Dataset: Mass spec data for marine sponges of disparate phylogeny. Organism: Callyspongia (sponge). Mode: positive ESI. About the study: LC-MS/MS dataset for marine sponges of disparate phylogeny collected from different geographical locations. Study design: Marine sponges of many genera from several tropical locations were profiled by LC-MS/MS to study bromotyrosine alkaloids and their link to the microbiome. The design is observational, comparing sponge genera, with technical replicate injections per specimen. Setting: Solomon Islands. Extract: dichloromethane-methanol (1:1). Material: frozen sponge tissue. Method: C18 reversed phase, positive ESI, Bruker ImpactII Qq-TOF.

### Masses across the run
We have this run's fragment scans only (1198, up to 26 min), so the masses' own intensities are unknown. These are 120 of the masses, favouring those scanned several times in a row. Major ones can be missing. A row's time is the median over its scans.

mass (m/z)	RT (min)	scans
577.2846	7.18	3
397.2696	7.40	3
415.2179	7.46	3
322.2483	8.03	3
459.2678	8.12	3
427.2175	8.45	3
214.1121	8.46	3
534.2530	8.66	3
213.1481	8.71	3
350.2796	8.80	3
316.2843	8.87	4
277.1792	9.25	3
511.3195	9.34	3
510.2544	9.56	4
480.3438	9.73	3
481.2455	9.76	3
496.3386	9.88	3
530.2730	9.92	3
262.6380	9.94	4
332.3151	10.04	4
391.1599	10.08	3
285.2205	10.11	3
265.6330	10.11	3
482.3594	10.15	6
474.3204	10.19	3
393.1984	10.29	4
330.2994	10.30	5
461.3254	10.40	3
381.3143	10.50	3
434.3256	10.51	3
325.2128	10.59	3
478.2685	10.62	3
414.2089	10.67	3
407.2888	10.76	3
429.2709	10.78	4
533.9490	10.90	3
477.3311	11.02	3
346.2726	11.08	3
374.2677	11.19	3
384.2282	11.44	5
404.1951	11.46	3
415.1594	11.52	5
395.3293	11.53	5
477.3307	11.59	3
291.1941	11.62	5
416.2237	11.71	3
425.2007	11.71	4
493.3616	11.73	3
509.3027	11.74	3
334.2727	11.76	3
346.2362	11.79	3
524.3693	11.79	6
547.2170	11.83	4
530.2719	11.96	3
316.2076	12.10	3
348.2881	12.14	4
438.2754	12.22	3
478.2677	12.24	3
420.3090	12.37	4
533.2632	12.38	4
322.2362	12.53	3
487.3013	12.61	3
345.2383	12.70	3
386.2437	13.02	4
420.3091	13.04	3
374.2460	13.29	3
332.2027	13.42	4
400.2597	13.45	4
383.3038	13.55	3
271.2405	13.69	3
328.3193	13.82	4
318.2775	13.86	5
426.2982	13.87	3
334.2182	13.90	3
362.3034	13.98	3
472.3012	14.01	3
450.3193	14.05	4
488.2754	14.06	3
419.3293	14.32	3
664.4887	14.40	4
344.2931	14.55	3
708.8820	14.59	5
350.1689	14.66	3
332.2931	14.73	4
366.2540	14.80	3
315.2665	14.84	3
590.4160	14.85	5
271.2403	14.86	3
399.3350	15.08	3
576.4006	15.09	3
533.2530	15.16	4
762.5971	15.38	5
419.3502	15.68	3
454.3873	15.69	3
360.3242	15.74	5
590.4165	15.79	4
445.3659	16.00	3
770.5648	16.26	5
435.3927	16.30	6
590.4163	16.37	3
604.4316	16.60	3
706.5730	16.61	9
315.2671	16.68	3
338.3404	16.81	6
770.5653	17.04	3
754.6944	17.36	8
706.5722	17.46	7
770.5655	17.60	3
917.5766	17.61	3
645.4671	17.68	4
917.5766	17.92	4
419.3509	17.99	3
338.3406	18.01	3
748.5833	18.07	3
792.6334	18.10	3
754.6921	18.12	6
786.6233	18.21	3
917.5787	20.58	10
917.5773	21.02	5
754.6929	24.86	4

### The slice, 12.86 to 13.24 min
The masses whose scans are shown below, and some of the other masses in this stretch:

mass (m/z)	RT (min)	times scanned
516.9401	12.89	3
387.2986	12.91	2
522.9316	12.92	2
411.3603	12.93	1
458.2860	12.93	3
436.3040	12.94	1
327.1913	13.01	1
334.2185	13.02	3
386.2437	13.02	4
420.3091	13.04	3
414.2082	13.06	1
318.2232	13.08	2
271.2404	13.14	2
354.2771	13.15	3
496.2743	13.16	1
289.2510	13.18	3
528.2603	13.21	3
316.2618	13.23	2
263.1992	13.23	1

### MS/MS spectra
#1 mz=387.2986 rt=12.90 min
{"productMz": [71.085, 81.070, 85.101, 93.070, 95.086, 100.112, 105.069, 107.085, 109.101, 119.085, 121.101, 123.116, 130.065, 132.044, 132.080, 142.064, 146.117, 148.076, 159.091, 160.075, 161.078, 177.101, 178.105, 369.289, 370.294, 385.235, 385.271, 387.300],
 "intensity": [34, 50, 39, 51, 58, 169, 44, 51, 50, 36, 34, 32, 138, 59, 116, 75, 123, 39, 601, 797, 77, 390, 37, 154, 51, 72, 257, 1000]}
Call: Likely formula C24H38N2O2 ([M+H]+, ion C24H39N2O2+). Confidence 0.92. Likely class: Indoles and derivatives.
Peak formulas, by exact mass: 71.085: C5H11+ | 81.070: C6H9+ | 85.101: C6H13+ | 93.070: C7H9+ | 95.086: C7H11+ | 100.112: C6H14N+ | 105.069: C8H9+ | 107.085: C8H11+ | 109.101: C8H13+ | 119.085: C9H11+ | 121.101: C9H13+ | 123.116: C9H15+ | 130.065: C9H8N+ | 132.044: C8H6NO+ | 132.080: C9H10N+ | 142.064: C10H8N+ | 146.117: C7H16NO2+ | 148.076: C9H10NO+ | 159.091: C10H11N2+ | 160.075: C10H10NO+ | 177.101: C10H13N2O+ | 369.289: C24H37N2O+ loss of H2O | 387.300: C24H39N2O2+ precursor
Ranked candidates for C24H38N2O2 [M+H]+: 11% N-[2-(5-hydroxy-1H-indol-3-yl)ethyl]tetradecanamide, CCCCCCCCCCCCCC(=O)NCCc1c[nH]c2ccc(O)cc12 (in silico) | 89% other

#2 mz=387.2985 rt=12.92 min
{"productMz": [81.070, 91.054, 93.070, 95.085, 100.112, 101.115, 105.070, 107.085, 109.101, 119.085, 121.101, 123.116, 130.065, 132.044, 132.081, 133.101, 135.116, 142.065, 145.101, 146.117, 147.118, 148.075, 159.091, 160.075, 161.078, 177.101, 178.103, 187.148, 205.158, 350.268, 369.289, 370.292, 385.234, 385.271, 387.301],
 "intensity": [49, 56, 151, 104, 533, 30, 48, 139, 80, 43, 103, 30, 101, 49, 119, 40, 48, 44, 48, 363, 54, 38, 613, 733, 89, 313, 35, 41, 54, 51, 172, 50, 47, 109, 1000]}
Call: Likely formula C24H38N2O2 ([M+H]+, ion C24H39N2O2+). Confidence 0.89. Likely class: Indoles and derivatives.
Peak formulas, by exact mass: 81.070: C6H9+ | 91.054: C7H7+ | 93.070: C7H9+ | 95.085: C7H11+ | 100.112: C6H14N+ | 105.070: C8H9+ | 107.085: C8H11+ | 109.101: C8H13+ | 119.085: C9H11+ | 121.101: C9H13+ | 123.116: C9H15+ | 130.065: C9H8N+ | 132.044: C8H6NO+ | 132.081: C9H10N+ | 133.101: C10H13+ | 135.116: C10H15+ | 142.065: C10H8N+ | 145.101: C11H13+ | 146.117: C7H16NO2+ | 148.075: C9H10NO+ | 159.091: C10H11N2+ | 160.075: C10H10NO+ | 177.101: C10H13N2O+ | 187.148: C14H19+ | 205.158: C14H21O+ | 369.289: C24H37N2O+ loss of H2O | 387.301: C24H39N2O2+ precursor
Ranked candidates for C24H38N2O2 [M+H]+: 11% N-[2-(5-hydroxy-1H-indol-3-yl)ethyl]tetradecanamide, CCCCCCCCCCCCCC(=O)NCCc1c[nH]c2ccc(O)cc12 (in silico) | 89% other

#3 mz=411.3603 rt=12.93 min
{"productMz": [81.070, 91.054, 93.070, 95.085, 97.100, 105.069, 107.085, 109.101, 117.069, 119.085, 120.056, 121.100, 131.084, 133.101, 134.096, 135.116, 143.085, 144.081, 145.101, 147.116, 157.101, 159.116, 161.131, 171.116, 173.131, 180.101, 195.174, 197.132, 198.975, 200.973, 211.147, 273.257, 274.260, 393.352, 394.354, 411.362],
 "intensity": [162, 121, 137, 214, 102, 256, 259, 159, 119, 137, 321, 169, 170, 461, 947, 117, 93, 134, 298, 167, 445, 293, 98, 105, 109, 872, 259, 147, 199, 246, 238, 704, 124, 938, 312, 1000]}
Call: Precursor loses H2O to 393.352. By mass alone: 173.131 C13H17+, 171.116 C13H15+, 159.116 C12H15+, 157.101 C12H13+, 147.116 C11H15+, 145.101 C11H13+, 144.081 C10H10N+, 143.085 C11H11+, 135.116 C10H15+, 134.096 C9H12N+, 133.101 C10H13+, 131.084 C10H11+, 121.100 C9H13+, 119.085 C9H11+, 117.069 C9H9+, 109.101 C8H13+, 107.085 C8H11+, 105.069 C8H9+, 97.100 C7H13+, 95.085 C7H11+, 93.070 C7H9+, 91.054 C7H7+, 81.070 C6H9+. Formula: undetermined. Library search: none.

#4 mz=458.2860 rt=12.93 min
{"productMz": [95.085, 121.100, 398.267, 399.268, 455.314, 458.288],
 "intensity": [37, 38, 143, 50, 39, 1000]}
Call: Likely formula C25H41NO5 ([M+Na]+, ion C25H41NNaO5+). A better scan would help confirm this. Confidence 0.83.
Peak formulas, by exact mass: 95.085: C7H11+ | 121.100: C9H13+ | 458.288: C25H41NNaO5+ precursor

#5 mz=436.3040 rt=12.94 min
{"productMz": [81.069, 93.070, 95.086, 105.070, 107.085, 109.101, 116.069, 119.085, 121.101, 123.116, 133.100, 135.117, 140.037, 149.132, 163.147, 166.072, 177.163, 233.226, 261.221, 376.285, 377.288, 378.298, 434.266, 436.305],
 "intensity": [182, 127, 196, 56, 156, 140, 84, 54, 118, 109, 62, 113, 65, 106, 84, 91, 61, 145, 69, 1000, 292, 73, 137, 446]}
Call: Elutes with scan 4, and the two masses fit one molecule, C25H41NO5, as [M+Na]+ there and [M+H]+ here. That would make the ion C25H42NO5+.
Peak formulas, by exact mass: 81.069: C6H9+ | 93.070: C7H9+ | 95.086: C7H11+ | 105.070: C8H9+ | 107.085: C8H11+ | 109.101: C8H13+ | 116.069: C5H10NO2+ | 119.085: C9H11+ | 121.101: C9H13+ | 123.116: C9H15+ | 135.117: C10H15+ | 149.132: C11H17+ | 163.147: C12H19+ | 177.163: C13H21+ | 233.226: C17H29+ | 261.221: C18H29O+ | 376.285: C23H38NO3+ loss of C2H4O2 | 378.298: C23H40NO3+ loss of C2H2O2 | 436.305: C25H42NO5+ precursor

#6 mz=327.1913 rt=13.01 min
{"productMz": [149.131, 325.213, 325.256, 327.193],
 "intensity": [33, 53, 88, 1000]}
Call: Best ion formula, uncertain: C19H28NaO3+. Another ion of the same compound would help confirm this.

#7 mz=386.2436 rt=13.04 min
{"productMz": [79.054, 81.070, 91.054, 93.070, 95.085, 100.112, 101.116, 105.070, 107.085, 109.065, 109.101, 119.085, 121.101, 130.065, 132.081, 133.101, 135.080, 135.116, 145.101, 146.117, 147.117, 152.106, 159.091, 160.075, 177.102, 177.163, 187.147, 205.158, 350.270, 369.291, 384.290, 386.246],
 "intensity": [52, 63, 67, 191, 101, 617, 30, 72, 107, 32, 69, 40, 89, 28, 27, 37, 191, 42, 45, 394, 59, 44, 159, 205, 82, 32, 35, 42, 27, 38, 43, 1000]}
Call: By mass alone: 159.091 C10H11N2+, 145.101 C11H13+, 135.116 C10H15+, 133.101 C10H13+, 121.101 C9H13+, 119.085 C9H11+, 109.101 C8H13+, 107.085 C8H11+, 105.070 C8H9+, 100.112 C6H14N+, 95.085 C7H11+, 93.070 C7H9+, 91.054 C7H7+, 81.070 C6H9+, 79.054 C6H7+. Formula: undetermined. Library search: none.

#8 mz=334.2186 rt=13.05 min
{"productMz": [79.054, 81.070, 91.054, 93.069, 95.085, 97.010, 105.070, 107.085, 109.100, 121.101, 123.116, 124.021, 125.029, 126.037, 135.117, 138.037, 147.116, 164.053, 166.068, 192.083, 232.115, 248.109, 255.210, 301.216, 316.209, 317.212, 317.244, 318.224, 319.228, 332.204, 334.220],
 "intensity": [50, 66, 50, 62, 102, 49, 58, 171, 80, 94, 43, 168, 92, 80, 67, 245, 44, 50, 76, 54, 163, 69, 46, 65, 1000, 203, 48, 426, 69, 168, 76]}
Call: Best ion formula, uncertain: C20H32NOS+. Confidence 0.68.
Peak formulas, by exact mass: 79.054: C6H7+ | 81.070: C6H9+ | 91.054: C7H7+ | 93.069: C7H9+ | 95.085: C7H11+ | 97.010: C5H5S+ | 105.070: C8H9+ | 107.085: C8H11+ | 109.100: C8H13+ | 121.101: C9H13+ | 123.116: C9H15+ | 124.021: C6H6NS+ | 126.037: C6H8NS+ | 135.117: C10H15+ | 138.037: C7H8NS+ | 147.116: C11H15+ | 164.053: C9H10NS+ | 166.068: C9H12NS+ | 192.083: C11H14NS+ | 232.115: C14H18NS+ | 248.109: C14H18NOS+ loss of C6H14 | 255.210: C19H27+ loss of CH5NOS | 316.209: C20H30NS+ loss of H2O | 334.220: C20H32NOS+ precursor

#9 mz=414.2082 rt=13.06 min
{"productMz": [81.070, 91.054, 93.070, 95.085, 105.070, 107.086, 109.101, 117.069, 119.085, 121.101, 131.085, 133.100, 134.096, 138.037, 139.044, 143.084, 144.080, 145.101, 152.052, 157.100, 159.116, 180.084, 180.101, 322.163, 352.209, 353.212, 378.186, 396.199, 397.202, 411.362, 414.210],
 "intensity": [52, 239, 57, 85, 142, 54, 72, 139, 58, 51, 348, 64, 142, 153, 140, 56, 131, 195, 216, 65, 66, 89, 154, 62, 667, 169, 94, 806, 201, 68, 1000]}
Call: Best ion formula, uncertain: C24H32NO3S+. Confidence 0.85.
Peak formulas, by exact mass: 81.070: C6H9+ | 91.054: C7H7+ | 93.070: C7H9+ | 95.085: C7H11+ | 105.070: C8H9+ | 107.086: C8H11+ | 109.101: C8H13+ | 117.069: C9H9+ | 119.085: C9H11+ | 121.101: C9H13+ | 131.085: C10H11+ | 133.100: C10H13+ | 134.096: C9H12N+ | 138.037: C7H8NS+ | 139.044: C7H9NS+• | 143.084: C11H11+ | 144.080: C10H10N+ | 145.101: C11H13+ | 152.052: C8H10NS+ | 157.100: C12H13+ | 159.116: C12H15+ | 180.084: C10H14NS+ | 180.101: C10H14NO2+ | 322.163: C21H24NS+ loss of C3H8O3 | 352.209: C23H30NS+ loss of CH2O3 | 378.186: C24H28NOS+ loss of 2 H2O | 396.199: C24H30NO2S+ loss of H2O | 414.210: C24H32NO3S+ precursor

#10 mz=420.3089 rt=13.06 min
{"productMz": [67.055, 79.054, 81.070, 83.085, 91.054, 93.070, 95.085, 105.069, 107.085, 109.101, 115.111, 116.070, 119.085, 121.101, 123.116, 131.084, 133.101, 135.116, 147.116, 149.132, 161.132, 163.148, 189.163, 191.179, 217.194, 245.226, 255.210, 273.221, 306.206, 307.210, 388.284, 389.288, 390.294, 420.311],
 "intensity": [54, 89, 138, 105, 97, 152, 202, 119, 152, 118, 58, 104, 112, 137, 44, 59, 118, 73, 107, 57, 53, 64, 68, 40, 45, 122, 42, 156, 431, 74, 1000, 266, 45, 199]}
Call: Likely formula C25H41NO4 ([M+H]+, ion C25H42NO4+). Confidence 0.76.
Peak formulas, by exact mass: 67.055: C5H7+ | 79.054: C6H7+ | 81.070: C6H9+ | 83.085: C6H11+ | 91.054: C7H7+ | 93.070: C7H9+ | 95.085: C7H11+ | 105.069: C8H9+ | 107.085: C8H11+ | 109.101: C8H13+ | 115.111: C7H15O+ | 116.070: C5H10NO2+ | 119.085: C9H11+ | 121.101: C9H13+ | 123.116: C9H15+ | 131.084: C10H11+ | 133.101: C10H13+ | 135.116: C10H15+ | 147.116: C11H15+ | 149.132: C11H17+ | 161.132: C12H17+ | 163.148: C12H19+ | 189.163: C14H21+ | 191.179: C14H23+ | 217.194: C16H25+ | 245.226: C18H29+ | 255.210: C19H27+ | 273.221: C19H29O+ | 306.206: C18H28NO3+ | 388.284: C24H38NO3+ loss of CH4O | 420.311: C25H42NO4+ precursor

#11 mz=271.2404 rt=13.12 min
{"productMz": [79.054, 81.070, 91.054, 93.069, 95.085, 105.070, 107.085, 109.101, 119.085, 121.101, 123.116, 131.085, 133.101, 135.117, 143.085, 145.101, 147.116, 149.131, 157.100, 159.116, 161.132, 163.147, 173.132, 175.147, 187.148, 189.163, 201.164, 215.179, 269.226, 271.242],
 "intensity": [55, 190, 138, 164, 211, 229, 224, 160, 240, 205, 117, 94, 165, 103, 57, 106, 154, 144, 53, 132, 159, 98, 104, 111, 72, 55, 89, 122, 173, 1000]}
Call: The ion is C20H31+. Confidence 1.00.
Peak formulas, by exact mass: 79.054: C6H7+ | 81.070: C6H9+ | 91.054: C7H7+ | 93.069: C7H9+ | 95.085: C7H11+ | 105.070: C8H9+ | 107.085: C8H11+ | 109.101: C8H13+ | 119.085: C9H11+ | 121.101: C9H13+ | 123.116: C9H15+ | 131.085: C10H11+ | 133.101: C10H13+ | 135.117: C10H15+ | 143.085: C11H11+ | 145.101: C11H13+ | 147.116: C11H15+ | 149.131: C11H17+ | 159.116: C12H15+ | 161.132: C12H17+ | 163.147: C12H19+ | 173.132: C13H17+ loss of C7H14 | 175.147: C13H19+ loss of C7H12 | 187.148: C14H19+ loss of C6H12 | 189.163: C14H21+ loss of C6H10 | 201.164: C15H21+ loss of C5H10 | 215.179: C16H23+ loss of C4H8 | 271.242: C20H31+ precursor

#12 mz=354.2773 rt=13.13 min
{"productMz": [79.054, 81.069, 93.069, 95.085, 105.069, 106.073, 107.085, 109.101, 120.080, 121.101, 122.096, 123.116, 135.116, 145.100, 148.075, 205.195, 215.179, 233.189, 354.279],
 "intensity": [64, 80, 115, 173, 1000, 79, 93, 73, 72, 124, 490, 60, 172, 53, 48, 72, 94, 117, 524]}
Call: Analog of FA 16:3 amide of tyramine; mass difference -15.9949, -O. (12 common, 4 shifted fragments) Ion C24H36NO+, neutral C24H35NO. Likely change: one oxygen fewer (a deoxy form). The link is tentative.
Peak formulas, by exact mass: 79.054: C6H7+ | 81.069: C6H9+ | 93.069: C7H9+ | 95.085: C7H11+ | 105.069: C8H9+ | 107.085: C8H11+ | 109.101: C8H13+ | 120.080: C8H10N+ | 121.101: C9H13+ | 122.096: C8H12N+ | 123.116: C9H15+ | 135.116: C10H15+ | 145.100: C11H13+ | 148.075: C9H10NO+ | 215.179: C16H23+ | 233.189: C16H25O+ | 354.279: C24H36NO+ precursor

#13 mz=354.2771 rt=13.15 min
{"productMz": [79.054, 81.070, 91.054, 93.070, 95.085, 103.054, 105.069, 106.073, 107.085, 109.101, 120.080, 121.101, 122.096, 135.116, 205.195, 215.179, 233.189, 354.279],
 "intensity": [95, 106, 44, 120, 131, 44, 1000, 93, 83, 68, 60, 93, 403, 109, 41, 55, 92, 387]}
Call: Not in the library, but it fragments like FA 18:3 amide of phenethylamine offset by -28.0313 = -C2H4. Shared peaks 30, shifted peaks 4. Likely C24H35NO, observed as [M+H]+. Reads as C2H4 fewer (chain two carbons shorter).
Peak formulas, by exact mass: 79.054: C6H7+ | 81.070: C6H9+ | 91.054: C7H7+ | 93.070: C7H9+ | 95.085: C7H11+ | 103.054: C8H7+ | 105.069: C8H9+ | 107.085: C8H11+ | 109.101: C8H13+ | 120.080: C8H10N+ | 121.101: C9H13+ | 122.096: C8H12N+ | 135.116: C10H15+ | 215.179: C16H23+ | 233.189: C16H25O+ | 354.279: C24H36NO+ precursor

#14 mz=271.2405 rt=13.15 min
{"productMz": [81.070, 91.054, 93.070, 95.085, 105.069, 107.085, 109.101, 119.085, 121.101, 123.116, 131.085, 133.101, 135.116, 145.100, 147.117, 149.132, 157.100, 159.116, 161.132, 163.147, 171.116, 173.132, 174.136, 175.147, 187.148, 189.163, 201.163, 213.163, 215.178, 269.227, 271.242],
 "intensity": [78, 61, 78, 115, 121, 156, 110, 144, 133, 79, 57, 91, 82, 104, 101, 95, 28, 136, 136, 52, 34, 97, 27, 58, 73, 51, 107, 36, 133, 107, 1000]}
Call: The ion is C20H31+. Confidence 1.00.
Peak formulas, by exact mass: 81.070: C6H9+ | 91.054: C7H7+ | 93.070: C7H9+ | 95.085: C7H11+ | 105.069: C8H9+ | 107.085: C8H11+ | 109.101: C8H13+ | 119.085: C9H11+ | 121.101: C9H13+ | 123.116: C9H15+ | 131.085: C10H11+ | 133.101: C10H13+ | 135.116: C10H15+ | 145.100: C11H13+ | 147.117: C11H15+ | 149.132: C11H17+ | 157.100: C12H13+ | 159.116: C12H15+ | 161.132: C12H17+ | 163.147: C12H19+ | 171.116: C13H15+ | 173.132: C13H17+ loss of C7H14 | 175.147: C13H19+ loss of C7H12 | 187.148: C14H19+ loss of C6H12 | 189.163: C14H21+ loss of C6H10 | 201.163: C15H21+ loss of C5H10 | 213.163: C16H21+ loss of C4H10 | 215.178: C16H23+ loss of C4H8 | 271.242: C20H31+ precursor

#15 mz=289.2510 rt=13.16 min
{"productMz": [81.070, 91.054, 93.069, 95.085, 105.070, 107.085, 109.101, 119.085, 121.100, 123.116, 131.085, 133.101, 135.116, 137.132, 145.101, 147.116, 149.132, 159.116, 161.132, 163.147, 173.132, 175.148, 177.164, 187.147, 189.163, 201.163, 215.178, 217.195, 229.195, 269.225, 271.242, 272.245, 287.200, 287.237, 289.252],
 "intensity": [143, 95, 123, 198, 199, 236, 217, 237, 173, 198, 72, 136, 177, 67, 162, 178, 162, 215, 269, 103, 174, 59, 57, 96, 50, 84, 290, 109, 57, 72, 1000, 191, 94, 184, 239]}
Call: The ion is C20H33O+. Confidence 1.00. Likely class: Prenol lipids.
Peak formulas, by exact mass: 81.070: C6H9+ | 91.054: C7H7+ | 93.069: C7H9+ | 95.085: C7H11+ | 105.070: C8H9+ | 107.085: C8H11+ | 109.101: C8H13+ | 119.085: C9H11+ | 121.100: C9H13+ | 123.116: C9H15+ | 131.085: C10H11+ | 133.101: C10H13+ | 135.116: C10H15+ | 137.132: C10H17+ | 145.101: C11H13+ | 147.116: C11H15+ | 149.132: C11H17+ | 159.116: C12H15+ | 161.132: C12H17+ | 163.147: C12H19+ | 173.132: C13H17+ | 175.148: C13H19+ | 177.164: C13H21+ | 187.147: C14H19+ | 189.163: C14H21+ | 201.163: C15H21+ loss of C5H12O | 215.178: C16H23+ loss of C4H10O | 217.195: C16H25+ loss of C4H8O | 229.195: C17H25+ loss of C3H8O | 271.242: C20H31+ loss of H2O | 289.252: C20H33O+ precursor

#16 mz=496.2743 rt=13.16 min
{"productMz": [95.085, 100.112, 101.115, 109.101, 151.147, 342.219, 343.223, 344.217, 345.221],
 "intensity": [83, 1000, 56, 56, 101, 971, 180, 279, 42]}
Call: By mass alone: 151.147 C11H19+, 109.101 C8H13+, 100.112 C6H14N+, 95.085 C7H11+. Formula: undetermined. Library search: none.

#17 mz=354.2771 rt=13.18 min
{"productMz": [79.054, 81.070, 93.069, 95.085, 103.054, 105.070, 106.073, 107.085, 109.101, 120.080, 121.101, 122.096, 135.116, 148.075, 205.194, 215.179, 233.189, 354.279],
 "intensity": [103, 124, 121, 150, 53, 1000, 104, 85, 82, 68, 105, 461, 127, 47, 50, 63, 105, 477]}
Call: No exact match. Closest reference: FA 18:3 amide of phenethylamine ([M+H]+ 382.3104), shifted by -28.0313 (-C2H4). 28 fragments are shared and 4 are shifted. Formula C24H35NO, [M+H]+. Probably C2H4 fewer (chain two carbons shorter); the site is not known. The scaffold is a hypothesis.
Peak formulas, by exact mass: 79.054: C6H7+ | 81.070: C6H9+ | 93.069: C7H9+ | 95.085: C7H11+ | 103.054: C8H7+ | 105.070: C8H9+ | 107.085: C8H11+ | 109.101: C8H13+ | 120.080: C8H10N+ | 121.101: C9H13+ | 122.096: C8H12N+ | 135.116: C10H15+ | 148.075: C9H10NO+ | 215.179: C16H23+ | 233.189: C16H25O+ | 354.279: C24H36NO+ precursor

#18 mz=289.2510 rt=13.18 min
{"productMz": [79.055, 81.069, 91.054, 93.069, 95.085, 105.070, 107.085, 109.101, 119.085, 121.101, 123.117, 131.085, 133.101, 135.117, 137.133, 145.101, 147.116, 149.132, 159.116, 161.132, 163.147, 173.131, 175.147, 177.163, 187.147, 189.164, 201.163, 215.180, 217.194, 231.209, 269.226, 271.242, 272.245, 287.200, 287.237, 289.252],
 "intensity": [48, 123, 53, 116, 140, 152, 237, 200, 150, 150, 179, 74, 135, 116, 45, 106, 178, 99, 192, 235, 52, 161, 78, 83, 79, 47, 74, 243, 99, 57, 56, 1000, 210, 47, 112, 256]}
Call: The ion is C20H33O+. Confidence 1.00.
Peak formulas, by exact mass: 79.055: C6H7+ | 81.069: C6H9+ | 91.054: C7H7+ | 93.069: C7H9+ | 95.085: C7H11+ | 105.070: C8H9+ | 107.085: C8H11+ | 109.101: C8H13+ | 119.085: C9H11+ | 121.101: C9H13+ | 123.117: C9H15+ | 131.085: C10H11+ | 133.101: C10H13+ | 135.117: C10H15+ | 137.133: C10H17+ | 145.101: C11H13+ | 147.116: C11H15+ | 149.132: C11H17+ | 159.116: C12H15+ | 161.132: C12H17+ | 163.147: C12H19+ | 173.131: C13H17+ | 175.147: C13H19+ | 177.163: C13H21+ | 187.147: C14H19+ | 189.164: C14H21+ | 201.163: C15H21+ loss of C5H12O | 215.180: C16H23+ loss of C4H10O | 217.194: C16H25+ loss of C4H8O | 231.209: C17H27+ loss of C3H6O | 271.242: C20H31+ loss of H2O | 289.252: C20H33O+ precursor

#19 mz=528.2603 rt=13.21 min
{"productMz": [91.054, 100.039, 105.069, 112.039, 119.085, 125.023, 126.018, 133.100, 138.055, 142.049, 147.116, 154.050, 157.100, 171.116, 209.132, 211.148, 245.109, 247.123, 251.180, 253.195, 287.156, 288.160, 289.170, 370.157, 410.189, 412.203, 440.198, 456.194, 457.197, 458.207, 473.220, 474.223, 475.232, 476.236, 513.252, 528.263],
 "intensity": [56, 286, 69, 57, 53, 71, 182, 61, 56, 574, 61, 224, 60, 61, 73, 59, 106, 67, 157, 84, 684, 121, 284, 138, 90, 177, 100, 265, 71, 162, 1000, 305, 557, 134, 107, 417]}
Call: By mass alone: 171.116 C13H15+, 157.100 C12H13+, 147.116 C11H15+, 142.049 C6H8NO3+, 133.100 C10H13+, 126.018 C5H4NO3+, 119.085 C9H11+, 112.039 C5H6NO2+, 105.069 C8H9+, 100.039 C4H6NO2+, 91.054 C7H7+. Formula: undetermined. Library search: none.

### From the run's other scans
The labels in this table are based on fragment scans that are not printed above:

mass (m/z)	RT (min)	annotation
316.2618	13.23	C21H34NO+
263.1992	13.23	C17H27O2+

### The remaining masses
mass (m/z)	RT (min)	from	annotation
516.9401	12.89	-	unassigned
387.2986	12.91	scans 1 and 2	probably C24H38N2O2 [M+H]+
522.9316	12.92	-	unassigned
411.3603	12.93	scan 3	unassigned
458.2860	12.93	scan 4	probably C25H41NO5 [M+Na]+
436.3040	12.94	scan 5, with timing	probably [M+H]+ of the molecule that gives 458.2860 (C25H41NO5)
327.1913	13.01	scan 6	tentatively C19H28NaO3+
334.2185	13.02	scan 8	tentatively C20H32NOS+
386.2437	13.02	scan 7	unassigned
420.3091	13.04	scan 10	probably C25H41NO4 [M+H]+
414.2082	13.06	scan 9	tentatively C24H32NO3S+
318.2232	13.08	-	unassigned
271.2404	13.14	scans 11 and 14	C20H31+
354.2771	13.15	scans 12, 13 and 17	probably C24H35NO [M+H]+
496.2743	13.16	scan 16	unassigned
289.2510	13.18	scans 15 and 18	C20H33O+
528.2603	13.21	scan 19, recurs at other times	unassigned (perhaps background, or a peak's tail)

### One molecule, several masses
- At 12.93 min, 2 masses probably come from one molecule, C25H41NO5: 458.2860 [M+Na]+ and 436.3040 [M+H]+.